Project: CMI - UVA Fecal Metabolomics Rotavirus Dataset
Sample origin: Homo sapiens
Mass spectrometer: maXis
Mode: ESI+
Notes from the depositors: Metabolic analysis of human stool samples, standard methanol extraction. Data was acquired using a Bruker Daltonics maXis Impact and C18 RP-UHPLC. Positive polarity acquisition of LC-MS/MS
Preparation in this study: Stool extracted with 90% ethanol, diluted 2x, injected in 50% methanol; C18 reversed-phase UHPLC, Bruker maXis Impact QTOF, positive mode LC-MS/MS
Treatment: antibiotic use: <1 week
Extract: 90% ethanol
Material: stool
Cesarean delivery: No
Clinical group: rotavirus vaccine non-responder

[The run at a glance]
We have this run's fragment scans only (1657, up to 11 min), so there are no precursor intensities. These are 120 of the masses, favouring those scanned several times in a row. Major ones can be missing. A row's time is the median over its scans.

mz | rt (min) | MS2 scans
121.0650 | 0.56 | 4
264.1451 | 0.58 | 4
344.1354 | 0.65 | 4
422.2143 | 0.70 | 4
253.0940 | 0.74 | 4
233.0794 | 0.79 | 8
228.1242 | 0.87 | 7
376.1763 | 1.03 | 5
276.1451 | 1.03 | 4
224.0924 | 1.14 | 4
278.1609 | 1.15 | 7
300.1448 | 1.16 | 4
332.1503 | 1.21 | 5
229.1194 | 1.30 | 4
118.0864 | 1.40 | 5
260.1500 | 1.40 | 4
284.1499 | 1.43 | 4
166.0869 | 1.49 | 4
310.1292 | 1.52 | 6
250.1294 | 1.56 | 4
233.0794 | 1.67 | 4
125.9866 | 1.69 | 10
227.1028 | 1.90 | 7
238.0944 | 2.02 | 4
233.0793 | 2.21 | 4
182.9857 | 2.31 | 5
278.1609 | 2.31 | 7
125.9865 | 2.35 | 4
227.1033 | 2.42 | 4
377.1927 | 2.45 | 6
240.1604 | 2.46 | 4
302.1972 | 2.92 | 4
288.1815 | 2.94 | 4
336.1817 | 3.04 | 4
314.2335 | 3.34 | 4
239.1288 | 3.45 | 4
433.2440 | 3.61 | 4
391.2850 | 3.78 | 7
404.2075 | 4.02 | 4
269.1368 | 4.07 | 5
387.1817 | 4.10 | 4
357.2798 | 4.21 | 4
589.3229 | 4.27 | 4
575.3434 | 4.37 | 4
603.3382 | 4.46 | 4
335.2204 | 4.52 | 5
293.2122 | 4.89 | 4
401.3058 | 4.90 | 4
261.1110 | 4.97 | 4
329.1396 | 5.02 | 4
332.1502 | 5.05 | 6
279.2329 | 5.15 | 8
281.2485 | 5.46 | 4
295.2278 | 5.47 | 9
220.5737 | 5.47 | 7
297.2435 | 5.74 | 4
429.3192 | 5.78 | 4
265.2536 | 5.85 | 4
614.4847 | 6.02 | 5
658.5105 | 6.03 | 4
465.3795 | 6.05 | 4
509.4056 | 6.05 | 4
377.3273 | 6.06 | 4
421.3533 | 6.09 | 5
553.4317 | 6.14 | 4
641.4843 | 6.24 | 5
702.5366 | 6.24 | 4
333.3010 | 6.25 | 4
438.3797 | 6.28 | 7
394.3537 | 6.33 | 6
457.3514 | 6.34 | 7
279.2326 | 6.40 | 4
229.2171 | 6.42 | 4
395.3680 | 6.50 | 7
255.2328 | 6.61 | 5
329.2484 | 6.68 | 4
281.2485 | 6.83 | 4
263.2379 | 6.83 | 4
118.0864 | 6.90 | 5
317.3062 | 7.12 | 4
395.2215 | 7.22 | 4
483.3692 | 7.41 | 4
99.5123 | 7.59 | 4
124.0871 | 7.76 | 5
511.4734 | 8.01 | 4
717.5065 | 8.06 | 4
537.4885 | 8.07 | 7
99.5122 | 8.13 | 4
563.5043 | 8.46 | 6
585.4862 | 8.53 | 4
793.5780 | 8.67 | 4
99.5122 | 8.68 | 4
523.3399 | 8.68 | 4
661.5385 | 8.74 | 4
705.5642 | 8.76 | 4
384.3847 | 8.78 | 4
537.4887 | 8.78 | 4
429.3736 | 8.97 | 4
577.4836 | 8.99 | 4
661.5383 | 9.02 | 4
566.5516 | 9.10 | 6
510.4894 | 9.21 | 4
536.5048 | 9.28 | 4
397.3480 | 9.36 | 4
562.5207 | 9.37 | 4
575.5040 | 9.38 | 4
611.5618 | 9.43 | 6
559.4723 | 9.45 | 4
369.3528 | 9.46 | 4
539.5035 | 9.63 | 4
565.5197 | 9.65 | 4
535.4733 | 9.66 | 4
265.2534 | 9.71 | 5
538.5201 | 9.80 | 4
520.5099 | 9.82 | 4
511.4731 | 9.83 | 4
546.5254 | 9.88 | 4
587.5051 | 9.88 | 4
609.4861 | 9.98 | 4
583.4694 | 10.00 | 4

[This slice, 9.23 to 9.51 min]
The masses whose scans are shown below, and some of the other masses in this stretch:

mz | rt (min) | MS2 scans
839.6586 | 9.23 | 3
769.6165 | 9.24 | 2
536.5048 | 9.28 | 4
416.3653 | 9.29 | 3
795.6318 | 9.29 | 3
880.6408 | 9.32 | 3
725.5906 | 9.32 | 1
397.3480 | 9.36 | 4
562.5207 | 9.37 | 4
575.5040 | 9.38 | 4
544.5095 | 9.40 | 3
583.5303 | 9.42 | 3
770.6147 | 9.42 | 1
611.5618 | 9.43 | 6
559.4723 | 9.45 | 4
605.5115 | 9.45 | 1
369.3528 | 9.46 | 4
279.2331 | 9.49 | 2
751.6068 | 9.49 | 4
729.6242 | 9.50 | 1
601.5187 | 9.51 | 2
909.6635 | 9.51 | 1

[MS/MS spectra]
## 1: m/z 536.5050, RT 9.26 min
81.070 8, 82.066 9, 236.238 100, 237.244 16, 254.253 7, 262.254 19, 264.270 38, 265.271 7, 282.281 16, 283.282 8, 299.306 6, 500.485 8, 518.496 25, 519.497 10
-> Level 3: Cer 34:2;O2 | C34H65NO3 | [M+H]+.
Assigned peaks: 81.070: C6H9+ | 82.066: C5H8N+ | 236.238: C16H30N+ | 262.254: C18H32N+ | 264.270: C18H34N+ | 500.485: C34H62NO+ | 518.496: C34H64NO2+

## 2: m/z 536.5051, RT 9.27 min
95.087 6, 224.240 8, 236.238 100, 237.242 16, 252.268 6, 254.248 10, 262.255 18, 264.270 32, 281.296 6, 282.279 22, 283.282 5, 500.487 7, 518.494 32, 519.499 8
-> ceramide; Cer 34:2;O2; C34H65NO3; [M+H]+.
Assigned peaks: 236.238: C16H30N+ | 252.268: C17H34N+ | 254.248: C16H32NO+ | 264.270: C18H34N+ | 282.279: C18H36NO+ | 518.494: C34H64NO2+

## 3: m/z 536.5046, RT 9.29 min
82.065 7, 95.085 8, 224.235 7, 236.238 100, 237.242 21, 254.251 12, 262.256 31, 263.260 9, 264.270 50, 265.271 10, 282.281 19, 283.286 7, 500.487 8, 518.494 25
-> Fragments are those of a ceramide. Mass fits Cer 34:2;O2, C34H65NO3, as [M+H]+.
Assigned peaks: 82.065: C5H8N+ | 95.085: C7H11+ | 236.238: C16H30N+ | 264.270: C18H34N+ | 518.494: C34H64NO2+

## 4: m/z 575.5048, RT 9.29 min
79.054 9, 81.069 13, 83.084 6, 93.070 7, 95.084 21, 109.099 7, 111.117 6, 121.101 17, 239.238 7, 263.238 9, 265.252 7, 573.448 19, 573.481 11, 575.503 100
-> Small ions: 121.101 C9H13+, 111.117 C8H15+, 93.070 C7H9+, 79.054 C6H7+. No confident formula. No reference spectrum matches.

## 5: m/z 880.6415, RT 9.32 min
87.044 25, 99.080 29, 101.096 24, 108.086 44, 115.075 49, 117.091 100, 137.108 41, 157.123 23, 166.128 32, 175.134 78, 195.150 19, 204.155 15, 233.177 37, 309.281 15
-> Small ions: 157.123 C9H17O2+, 137.108 C8H13N2+, 117.091 C6H13O2+, 115.075 C6H11O2+, 87.044 C4H7O2+. No confident formula. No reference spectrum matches.

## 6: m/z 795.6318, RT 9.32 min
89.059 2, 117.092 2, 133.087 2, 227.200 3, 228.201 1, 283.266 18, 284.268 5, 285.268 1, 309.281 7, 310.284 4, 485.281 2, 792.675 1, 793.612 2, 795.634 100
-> Small ions: 133.087 C6H13O3+, 117.092 C6H13O2+. No confident formula. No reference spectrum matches.

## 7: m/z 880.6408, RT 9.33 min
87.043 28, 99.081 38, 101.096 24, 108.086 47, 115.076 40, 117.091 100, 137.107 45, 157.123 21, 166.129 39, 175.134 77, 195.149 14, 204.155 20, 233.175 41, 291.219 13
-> Small ions: 137.107 C8H13N2+, 117.091 C6H13O2+, 115.076 C6H11O2+, 99.081 C6H11O+, 87.043 C4H7O2+. No confident formula. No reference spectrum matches.

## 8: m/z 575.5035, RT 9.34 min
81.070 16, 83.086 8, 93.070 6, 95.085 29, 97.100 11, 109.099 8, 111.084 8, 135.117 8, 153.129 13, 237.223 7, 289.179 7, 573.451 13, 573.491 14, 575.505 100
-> Ion formula probably C37H67O4+. This spectrum alone may not be enough to confirm it.

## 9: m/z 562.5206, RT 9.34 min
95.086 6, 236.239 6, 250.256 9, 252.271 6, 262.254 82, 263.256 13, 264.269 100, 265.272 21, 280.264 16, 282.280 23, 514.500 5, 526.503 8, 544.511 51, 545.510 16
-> Fragments are those of a ceramide. Mass fits Cer 36:3;O2, C36H67NO3, as [M+H]+.
Assigned peaks: 95.086: C7H11+ | 262.254: C18H32N+ | 264.269: C18H34N+ | 280.264: C18H34NO+ | 282.280: C18H36NO+ | 514.500: C35H64NO+ | 544.511: C36H66NO2+

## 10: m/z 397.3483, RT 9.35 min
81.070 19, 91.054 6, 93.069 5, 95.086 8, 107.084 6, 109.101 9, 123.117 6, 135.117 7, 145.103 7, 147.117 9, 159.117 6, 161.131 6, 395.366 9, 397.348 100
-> Composition C28H45O+; not identified further. Confidence 1.00.
Assigned peaks: 81.070: C6H9+ | 91.054: C7H7+ | 95.086: C7H11+ | 109.101: C8H13+ | 123.117: C9H15+ | 135.117: C10H15+ | 147.117: C11H15+ | 159.117: C12H15+ | 397.348: precursor

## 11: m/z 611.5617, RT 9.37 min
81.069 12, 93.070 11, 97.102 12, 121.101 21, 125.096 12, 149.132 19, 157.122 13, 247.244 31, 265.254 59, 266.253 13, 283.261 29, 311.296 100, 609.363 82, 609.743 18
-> Ion formula probably C38H75O5+. Another ion of the same compound would help confirm this.

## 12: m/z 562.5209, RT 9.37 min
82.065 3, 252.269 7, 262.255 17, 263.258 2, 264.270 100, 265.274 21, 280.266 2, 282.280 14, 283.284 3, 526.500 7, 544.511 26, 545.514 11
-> ceramide; Cer 18:1;O2/18:2; C36H67NO3; [M+H]+.
Assigned peaks: 252.269: C17H34N+ | 264.270: C18H34N+ | 282.280: C18H36NO+ | 526.500: C36H64NO+ | 544.511: C36H66NO2+

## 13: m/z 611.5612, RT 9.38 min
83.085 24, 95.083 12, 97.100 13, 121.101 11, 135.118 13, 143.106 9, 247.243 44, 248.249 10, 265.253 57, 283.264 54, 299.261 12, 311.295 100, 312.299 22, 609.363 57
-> Ion formula probably C38H75O5+. Another ion of the same compound would help confirm this. Confidence 0.62.
Assigned peaks: 83.085: C6H11+ | 97.100: C7H13+ | 121.101: C9H13+ | 135.118: C10H15+ | 143.106: C8H15O2+ | 247.243: C18H31+ | 265.253: C18H33O+ | 283.264: C18H35O2+ | 311.295: C20H39O2+

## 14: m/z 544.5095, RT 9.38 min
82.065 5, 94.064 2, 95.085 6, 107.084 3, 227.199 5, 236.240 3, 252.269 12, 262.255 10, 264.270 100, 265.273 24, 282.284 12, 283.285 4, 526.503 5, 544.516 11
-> Elutes with scan 9, and the two masses fit one molecule, C36H67NO3, as [M+H]+ there and [M+H-H2O]+ here. That would make the ion C36H66NO2+.
Assigned peaks: 82.065: C5H8N+ | 95.085: C7H11+ | 252.269: C17H34N+ | 264.270: C18H34N+ | 544.516: precursor

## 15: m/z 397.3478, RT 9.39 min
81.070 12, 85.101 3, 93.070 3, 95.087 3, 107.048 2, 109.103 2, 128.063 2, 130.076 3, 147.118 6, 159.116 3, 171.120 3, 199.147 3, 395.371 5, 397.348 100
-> Ion formula probably C28H45O+.

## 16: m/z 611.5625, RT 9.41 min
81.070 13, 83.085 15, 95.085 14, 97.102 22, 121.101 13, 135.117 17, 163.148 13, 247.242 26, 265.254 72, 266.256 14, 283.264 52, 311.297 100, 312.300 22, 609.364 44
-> Ion formula probably C38H75O5+. Another ion of the same compound would help confirm this. Confidence 0.65.
Assigned peaks: 81.070: C6H9+ | 95.085: C7H11+ | 97.102: C7H13+ | 121.101: C9H13+ | 135.117: C10H15+ | 163.148: C12H19+ | 247.242: C18H31+ | 265.254: C18H33O+ | 283.264: C18H35O2+

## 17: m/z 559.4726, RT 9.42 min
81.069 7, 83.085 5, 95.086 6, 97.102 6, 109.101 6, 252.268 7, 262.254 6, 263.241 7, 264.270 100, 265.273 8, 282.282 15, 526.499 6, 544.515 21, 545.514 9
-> Small ions: 109.101 C8H13+, 97.102 C7H13+, 95.086 C7H11+, 83.085 C6H11+, 81.069 C6H9+. No confident formula. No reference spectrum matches.

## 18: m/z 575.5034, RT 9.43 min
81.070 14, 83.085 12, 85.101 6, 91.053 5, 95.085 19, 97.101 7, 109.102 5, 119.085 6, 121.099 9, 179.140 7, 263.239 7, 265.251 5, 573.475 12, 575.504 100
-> Ion formula probably C37H67O4+. This spectrum alone may not be enough to confirm it. Confidence 0.54.
Assigned peaks: 81.070: C6H9+ | 83.085: C6H11+ | 85.101: C6H13+ | 95.085: C7H11+ | 97.101: C7H13+ | 109.102: C8H13+ | 119.085: C9H11+ | 263.239: C18H31O+ | 575.504: precursor

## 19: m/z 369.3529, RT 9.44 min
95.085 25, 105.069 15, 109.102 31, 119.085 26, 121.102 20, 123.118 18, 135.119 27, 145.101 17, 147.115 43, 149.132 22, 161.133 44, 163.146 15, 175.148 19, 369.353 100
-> Composition C27H45+; not identified further.

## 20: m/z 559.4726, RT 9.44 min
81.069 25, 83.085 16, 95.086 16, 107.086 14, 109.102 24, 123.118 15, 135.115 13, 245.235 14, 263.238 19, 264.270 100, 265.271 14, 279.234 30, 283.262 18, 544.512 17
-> Ion formula probably C36H63O4+. Another ion of the same compound would help confirm this.

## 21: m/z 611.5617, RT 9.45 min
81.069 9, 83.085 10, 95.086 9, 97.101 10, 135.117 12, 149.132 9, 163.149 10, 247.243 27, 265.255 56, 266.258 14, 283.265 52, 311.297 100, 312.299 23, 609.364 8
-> Composition C38H75O5+; not identified further. Another ion of the same compound would help confirm this.

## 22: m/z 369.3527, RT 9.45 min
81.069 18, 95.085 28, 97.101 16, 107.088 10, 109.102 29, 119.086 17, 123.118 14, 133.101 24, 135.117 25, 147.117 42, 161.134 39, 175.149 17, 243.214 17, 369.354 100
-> Composition C27H45+; not identified further. Confidence 1.00. Likely class: Steroids and steroid derivatives.
Possible structures (probability): Cholestan-3-One, CC(C)CCCC(C)C1CCC2C3CCC4CC(=O)CCC4(C)C3CCC12C as [M+H-H2O]+, p=14% | 5-beta-cholestan-3-beta,6-beta-diol, CC(C)CCCC(C)C1CCC2C3CC(O)C4CC(O)CCC4(C)C3CCC12C as [M+H-2H2O]+, p=5% | CC(C)CCCC(C)C1CCC2C3CCC4CC(O)CC(O)C4(C)C3CCC12C as [M+H-2H2O]+, p=5% | 5alpha-Hydroxycholesterol, CC(C)CCCC(C)C1CCC2C3CCC4(O)CC(O)CCC4(C)C3CCC12C as [M+H-2H2O]+, p=3% | 5beta-cholestane-3alpha,7alpha-diol, CC(C)CCCC(C)C1CCC2C3C(O)CC4CC(O)CCC4(C)C3CCC12C as [M+H-2H2O]+, p=3% | other, p=70%
Assigned peaks: 81.069: C6H9+ | 95.085: C7H11+ | 97.101: C7H13+ | 109.102: C8H13+ | 119.086: C9H11+ | 123.118: C9H15+ | 133.101: C10H13+ | 135.117: C10H15+ | 147.117: C11H15+ | 161.134: C12H17+ | 175.149: C13H19+ | 369.354: precursor

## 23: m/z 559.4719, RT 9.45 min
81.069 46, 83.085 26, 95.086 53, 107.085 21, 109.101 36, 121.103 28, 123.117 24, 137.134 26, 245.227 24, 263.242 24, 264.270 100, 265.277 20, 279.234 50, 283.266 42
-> Small ions: 123.117 C9H15+, 107.085 C8H11+, 95.086 C7H11+, 83.085 C6H11+, 81.069 C6H9+. No confident formula. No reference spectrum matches.

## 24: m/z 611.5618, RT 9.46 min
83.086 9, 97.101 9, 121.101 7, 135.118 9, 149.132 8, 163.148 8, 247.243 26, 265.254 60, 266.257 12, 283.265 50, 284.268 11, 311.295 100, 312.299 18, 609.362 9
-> Ion formula probably C38H75O5+. Confidence 0.58.
Assigned peaks: 83.086: C6H11+ | 97.101: C7H13+ | 121.101: C9H13+ | 135.118: C10H15+ | 149.132: C11H17+ | 163.148: C12H19+ | 247.243: C18H31+ | 265.254: C18H33O+ | 311.295: C20H39O2+

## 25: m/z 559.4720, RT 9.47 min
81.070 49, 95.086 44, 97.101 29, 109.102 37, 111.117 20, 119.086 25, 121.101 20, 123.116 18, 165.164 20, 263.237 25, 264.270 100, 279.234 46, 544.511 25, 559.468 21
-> Small ions: 165.164 C12H21+, 123.116 C9H15+, 121.101 C9H13+, 119.086 C9H11+, 111.117 C8H15+, 109.102 C8H13+, 95.086 C7H11+, 81.070 C6H9+. No confident formula. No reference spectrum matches.

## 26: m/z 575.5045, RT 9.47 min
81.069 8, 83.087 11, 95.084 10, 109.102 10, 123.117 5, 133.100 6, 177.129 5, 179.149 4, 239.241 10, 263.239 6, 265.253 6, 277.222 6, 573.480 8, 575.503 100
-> Ion formula probably C37H67O4+.

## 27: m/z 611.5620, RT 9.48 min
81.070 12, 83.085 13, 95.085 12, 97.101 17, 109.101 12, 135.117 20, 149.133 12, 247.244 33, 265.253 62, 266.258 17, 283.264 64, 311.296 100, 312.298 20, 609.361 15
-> Ion formula probably C38H75O5+. Confidence 0.58.
Assigned peaks: 81.070: C6H9+ | 83.085: C6H11+ | 95.085: C7H11+ | 97.101: C7H13+ | 109.101: C8H13+ | 135.117: C10H15+ | 149.133: C11H17+ | 265.253: C18H33O+ | 283.264: C18H35O2+ | 311.296: C20H39O2+

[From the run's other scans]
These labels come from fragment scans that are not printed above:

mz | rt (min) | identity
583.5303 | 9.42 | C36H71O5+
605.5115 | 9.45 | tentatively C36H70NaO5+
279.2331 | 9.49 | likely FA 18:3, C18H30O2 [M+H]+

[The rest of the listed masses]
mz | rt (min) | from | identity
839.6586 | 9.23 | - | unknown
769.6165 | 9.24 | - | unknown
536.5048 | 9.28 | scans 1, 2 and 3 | Cer 34:2;O2, C34H65NO3 [M+H]+
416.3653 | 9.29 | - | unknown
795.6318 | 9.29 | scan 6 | unknown
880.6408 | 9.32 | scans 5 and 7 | unknown
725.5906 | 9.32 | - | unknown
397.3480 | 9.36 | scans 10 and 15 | C28H45O+
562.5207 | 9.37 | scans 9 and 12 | Cer 36:3;O2, C36H67NO3 [M+H]+
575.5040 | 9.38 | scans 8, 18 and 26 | tentatively C37H67O4+
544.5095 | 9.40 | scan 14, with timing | probably [M+H-H2O]+ of the molecule that gives 562.5207 (Cer 36:3;O2)
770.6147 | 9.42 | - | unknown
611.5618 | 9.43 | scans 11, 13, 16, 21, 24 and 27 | tentatively C38H75O5+
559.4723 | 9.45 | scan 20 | tentatively C36H63O4+
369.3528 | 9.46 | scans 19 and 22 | probably C27H45+
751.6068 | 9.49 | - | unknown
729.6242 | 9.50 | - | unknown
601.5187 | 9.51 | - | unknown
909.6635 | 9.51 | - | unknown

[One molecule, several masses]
- At 9.37 min, 2 masses probably come from one molecule, Cer 36:3;O2 (C36H67NO3): 562.5207 [M+H]+ and 544.5095 [M+H-H2O]+.